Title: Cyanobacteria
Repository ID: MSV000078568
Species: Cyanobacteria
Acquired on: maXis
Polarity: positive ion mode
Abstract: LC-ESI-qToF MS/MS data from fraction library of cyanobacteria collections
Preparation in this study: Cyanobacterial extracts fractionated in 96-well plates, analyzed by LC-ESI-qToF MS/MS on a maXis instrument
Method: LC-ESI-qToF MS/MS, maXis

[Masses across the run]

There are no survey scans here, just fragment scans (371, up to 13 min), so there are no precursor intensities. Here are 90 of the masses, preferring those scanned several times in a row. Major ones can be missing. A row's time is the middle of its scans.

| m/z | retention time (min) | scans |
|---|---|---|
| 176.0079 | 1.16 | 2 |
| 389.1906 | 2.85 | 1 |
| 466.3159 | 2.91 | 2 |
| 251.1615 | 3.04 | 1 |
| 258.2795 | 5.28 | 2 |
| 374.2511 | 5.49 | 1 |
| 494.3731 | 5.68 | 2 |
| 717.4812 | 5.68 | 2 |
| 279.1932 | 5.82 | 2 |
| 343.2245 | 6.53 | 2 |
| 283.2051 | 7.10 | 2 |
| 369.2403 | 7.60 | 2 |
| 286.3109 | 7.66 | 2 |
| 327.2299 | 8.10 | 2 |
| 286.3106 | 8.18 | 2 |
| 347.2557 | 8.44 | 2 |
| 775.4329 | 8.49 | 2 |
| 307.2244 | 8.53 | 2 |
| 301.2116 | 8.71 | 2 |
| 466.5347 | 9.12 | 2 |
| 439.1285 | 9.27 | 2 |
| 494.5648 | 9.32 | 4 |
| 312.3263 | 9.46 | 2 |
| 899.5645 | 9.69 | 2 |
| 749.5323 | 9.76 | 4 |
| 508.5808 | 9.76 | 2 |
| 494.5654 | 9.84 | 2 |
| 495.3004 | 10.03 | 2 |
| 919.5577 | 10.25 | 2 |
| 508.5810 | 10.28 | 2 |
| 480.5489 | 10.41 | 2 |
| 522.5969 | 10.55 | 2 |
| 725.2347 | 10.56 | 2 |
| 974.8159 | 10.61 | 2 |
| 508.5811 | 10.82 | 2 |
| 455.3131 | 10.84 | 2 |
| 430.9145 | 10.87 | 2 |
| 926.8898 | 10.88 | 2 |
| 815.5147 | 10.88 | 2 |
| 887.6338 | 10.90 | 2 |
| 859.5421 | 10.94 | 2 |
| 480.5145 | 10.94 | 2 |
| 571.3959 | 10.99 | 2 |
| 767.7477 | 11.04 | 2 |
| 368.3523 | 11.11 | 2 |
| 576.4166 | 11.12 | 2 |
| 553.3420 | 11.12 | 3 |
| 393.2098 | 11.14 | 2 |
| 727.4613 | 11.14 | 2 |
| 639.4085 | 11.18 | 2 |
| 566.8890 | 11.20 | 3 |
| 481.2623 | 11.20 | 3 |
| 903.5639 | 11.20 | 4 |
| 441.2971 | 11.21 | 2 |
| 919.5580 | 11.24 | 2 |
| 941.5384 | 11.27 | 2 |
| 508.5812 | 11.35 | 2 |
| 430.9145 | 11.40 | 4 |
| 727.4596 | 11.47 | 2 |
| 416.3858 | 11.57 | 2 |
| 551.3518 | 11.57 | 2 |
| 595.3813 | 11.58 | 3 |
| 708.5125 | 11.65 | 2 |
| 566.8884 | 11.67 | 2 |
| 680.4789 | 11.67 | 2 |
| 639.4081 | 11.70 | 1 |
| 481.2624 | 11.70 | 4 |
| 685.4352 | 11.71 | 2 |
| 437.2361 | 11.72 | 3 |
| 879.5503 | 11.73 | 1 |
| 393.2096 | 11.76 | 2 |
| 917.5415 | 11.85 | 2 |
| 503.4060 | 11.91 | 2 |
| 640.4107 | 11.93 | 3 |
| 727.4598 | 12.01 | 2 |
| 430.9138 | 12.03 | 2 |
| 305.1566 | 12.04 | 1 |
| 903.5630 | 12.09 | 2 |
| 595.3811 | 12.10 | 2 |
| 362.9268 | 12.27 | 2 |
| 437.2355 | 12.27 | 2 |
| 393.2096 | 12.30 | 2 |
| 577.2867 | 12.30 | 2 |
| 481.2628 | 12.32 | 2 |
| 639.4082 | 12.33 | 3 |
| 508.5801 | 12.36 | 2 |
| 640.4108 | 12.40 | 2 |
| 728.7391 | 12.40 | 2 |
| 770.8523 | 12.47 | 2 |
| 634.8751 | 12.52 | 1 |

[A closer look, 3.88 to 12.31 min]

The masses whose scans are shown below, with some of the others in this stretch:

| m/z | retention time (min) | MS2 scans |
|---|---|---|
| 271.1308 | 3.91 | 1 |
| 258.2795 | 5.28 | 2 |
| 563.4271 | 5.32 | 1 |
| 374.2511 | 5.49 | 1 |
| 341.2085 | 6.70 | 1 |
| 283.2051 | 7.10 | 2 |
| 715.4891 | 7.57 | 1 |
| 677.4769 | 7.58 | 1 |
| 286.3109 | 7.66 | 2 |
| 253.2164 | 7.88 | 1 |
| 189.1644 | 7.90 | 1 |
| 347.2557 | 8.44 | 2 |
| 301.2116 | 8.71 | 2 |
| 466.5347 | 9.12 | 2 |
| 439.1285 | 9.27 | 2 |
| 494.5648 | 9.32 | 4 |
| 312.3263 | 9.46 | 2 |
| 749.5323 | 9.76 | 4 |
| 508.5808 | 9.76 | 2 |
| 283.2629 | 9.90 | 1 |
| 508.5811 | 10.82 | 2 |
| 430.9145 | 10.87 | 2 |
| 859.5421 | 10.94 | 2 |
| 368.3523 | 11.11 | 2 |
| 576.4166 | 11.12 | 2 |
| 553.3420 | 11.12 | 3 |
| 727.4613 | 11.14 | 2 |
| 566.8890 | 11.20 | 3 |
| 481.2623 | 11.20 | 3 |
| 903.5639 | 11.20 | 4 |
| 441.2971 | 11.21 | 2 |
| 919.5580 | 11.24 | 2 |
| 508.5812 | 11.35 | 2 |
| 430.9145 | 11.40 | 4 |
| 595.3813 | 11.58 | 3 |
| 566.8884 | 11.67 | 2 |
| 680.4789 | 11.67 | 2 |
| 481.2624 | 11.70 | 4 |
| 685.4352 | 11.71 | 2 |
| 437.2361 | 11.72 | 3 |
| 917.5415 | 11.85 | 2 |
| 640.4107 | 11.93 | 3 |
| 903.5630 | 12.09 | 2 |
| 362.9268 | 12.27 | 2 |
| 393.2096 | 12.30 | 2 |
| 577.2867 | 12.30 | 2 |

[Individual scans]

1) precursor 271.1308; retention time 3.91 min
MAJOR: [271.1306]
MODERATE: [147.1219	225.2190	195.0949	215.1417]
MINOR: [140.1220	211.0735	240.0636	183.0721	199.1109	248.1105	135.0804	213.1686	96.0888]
Ion formula probably C15H20NaO3+. Another ion of the same compound would help confirm this. Much of the strong signal is not assigned to this ion.

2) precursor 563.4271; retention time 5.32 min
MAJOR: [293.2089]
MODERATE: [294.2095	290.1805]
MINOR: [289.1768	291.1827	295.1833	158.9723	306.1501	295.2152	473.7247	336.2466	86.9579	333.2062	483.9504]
Ion formula probably C32H60NaO6+. Another ion of the same compound would help confirm this. Confidence 0.72.

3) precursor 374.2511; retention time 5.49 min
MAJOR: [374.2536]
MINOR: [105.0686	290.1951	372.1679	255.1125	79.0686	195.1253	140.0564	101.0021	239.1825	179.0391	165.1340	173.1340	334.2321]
Likely formula C23H35NOS ([M+H]+, ion C23H36NOS+).

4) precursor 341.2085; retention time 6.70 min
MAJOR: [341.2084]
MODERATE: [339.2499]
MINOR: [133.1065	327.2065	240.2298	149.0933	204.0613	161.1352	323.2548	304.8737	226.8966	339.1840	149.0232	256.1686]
Ion formula probably C20H30NaO3+. Another ion of the same compound would help confirm this.

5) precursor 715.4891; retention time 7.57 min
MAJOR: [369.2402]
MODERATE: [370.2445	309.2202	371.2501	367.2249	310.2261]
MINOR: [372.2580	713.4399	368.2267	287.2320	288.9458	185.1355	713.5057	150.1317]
Ion formula probably C44H68NaO6+. A better scan would help confirm this. Confidence 0.73.

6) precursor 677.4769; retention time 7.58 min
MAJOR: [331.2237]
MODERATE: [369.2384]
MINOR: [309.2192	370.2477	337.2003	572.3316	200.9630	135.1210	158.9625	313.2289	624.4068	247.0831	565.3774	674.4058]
Ion formula probably C38H70KO7+. Another ion of the same compound would help confirm this. Confidence 0.64.

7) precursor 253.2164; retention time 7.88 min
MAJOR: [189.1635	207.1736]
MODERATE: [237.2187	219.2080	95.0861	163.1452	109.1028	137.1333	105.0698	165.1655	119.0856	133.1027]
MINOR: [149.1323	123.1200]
Neutral losses: C2H6O to 207.1736. Tentatively the lipid FA 14:2 ethyl ester (C16H28O2, [M+H]+). Confidence 0.58.

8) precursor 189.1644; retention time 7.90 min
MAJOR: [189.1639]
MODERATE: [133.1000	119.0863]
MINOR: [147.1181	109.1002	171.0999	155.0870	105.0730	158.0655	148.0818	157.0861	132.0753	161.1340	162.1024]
Neutral losses: C2H4 to 161.1340, C3H6 to 147.1181, C4H8 to 133.1000. Ion formula probably C14H21+.

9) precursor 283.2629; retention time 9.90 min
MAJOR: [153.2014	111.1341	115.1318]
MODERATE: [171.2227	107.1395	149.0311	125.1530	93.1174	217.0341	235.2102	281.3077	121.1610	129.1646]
Ion formula probably C18H35O2+. A better scan would help confirm this. Much of the strong signal is not assigned to this ion.

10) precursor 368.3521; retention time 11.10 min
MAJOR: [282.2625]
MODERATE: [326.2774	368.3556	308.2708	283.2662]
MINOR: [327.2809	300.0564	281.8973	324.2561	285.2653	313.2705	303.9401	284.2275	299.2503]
Ion formula probably C23H46NO2+. A better scan would help confirm this. Much of the strong signal is not assigned to this ion.

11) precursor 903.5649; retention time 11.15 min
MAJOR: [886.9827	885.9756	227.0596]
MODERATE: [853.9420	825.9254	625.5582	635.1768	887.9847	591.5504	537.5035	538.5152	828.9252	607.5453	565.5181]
Ion formula probably C55H75N4O7+. A better scan would help confirm this.

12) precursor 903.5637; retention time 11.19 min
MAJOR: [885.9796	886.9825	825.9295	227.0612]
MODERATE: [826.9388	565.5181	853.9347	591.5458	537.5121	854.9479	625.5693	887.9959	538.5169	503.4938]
Ion formula probably C55H75N4O7+. A better scan would help confirm this.

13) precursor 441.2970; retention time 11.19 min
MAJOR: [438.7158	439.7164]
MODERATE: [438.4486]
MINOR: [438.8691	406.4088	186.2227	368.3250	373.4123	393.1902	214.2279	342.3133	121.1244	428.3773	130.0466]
Ion formula probably C26H42NaO4+. A better scan would help confirm this. Much of the strong signal is not assigned to this ion.

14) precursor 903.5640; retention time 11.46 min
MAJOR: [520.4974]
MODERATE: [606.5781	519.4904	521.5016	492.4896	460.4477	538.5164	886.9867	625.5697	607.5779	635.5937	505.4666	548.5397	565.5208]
Ion formula probably C55H75N4O7+. A better scan would help confirm this.

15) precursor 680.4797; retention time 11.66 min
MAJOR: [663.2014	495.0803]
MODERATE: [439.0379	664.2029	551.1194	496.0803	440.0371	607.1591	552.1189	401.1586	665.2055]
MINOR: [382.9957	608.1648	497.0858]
Ion formula probably C42H67NO4P+. A better scan would help confirm this. Much of the strong signal is not assigned to this ion.

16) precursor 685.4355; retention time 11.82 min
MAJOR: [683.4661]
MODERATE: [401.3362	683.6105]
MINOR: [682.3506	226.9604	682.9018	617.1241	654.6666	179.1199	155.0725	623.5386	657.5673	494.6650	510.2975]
Ion formula probably C42H63NaO4P+. Another ion of the same compound would help confirm this.

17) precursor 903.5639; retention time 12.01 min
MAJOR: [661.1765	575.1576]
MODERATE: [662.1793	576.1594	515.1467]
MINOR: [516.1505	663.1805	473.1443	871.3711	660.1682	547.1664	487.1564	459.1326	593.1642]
Ion formula probably C55H75N4O7+. A better scan would help confirm this. Much of the strong signal is not assigned to this ion.

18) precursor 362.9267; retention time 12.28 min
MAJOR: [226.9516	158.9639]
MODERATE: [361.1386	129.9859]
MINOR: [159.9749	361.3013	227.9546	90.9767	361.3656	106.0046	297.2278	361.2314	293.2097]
Likely salt cluster ion. Confidence 0.80.

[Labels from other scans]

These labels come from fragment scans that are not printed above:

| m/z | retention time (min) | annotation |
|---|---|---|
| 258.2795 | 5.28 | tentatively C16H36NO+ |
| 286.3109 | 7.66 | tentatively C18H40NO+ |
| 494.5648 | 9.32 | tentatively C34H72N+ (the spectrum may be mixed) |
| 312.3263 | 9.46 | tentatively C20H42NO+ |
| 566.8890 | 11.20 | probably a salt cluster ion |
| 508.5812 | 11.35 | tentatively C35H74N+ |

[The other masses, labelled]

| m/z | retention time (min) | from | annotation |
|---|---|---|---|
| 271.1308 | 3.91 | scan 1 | tentatively C15H20NaO3+ (the spectrum may be mixed) |
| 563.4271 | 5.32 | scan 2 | tentatively C32H60NaO6+ |
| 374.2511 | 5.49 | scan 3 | probably C23H35NOS [M+H]+ |
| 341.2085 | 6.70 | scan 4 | tentatively C20H30NaO3+ |
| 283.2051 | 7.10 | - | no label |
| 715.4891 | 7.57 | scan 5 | tentatively C44H68NaO6+ |
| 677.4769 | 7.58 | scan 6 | tentatively C38H70KO7+ |
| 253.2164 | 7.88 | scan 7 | tentatively FA 14:2 ethyl ester, C16H28O2 [M+H]+ |
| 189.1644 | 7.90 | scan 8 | tentatively C14H21+ |
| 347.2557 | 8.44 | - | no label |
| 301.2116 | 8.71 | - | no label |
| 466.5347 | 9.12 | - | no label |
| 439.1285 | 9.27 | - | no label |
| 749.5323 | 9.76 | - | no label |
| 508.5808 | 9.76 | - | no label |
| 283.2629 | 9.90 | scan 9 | tentatively C18H35O2+ (the spectrum may be mixed) |
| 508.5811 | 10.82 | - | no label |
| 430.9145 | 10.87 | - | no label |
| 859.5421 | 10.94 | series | likely an ethoxylated polymer, in a series 44.026 Da apart in neutral mass |
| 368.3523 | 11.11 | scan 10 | tentatively C23H46NO2+ (the spectrum may be mixed) |
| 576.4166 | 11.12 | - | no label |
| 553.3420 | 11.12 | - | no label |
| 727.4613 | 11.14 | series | likely an ethoxylated polymer, in a series 44.026 Da apart in neutral mass |
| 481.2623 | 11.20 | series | likely an ethoxylated polymer, in a series 44.026 Da apart in neutral mass |
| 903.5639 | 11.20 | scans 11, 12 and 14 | tentatively C55H75N4O7+ |
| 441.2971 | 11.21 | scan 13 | tentatively C26H42NaO4+ (the spectrum may be mixed) |
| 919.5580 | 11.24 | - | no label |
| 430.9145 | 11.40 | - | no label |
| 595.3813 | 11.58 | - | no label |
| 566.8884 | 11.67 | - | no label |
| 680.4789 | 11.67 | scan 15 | tentatively C42H67NO4P+ (the spectrum may be mixed) |
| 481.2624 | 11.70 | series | likely an ethoxylated polymer, in a series 44.026 Da apart in neutral mass |
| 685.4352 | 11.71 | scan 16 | tentatively C42H63NaO4P+ |
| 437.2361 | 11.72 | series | likely an ethoxylated polymer, in a series 44.026 Da apart in neutral mass |
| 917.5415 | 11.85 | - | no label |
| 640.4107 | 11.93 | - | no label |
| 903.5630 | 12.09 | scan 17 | tentatively C55H75N4O7+ (the spectrum may be mixed) |
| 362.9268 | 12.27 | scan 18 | probably a salt cluster ion |
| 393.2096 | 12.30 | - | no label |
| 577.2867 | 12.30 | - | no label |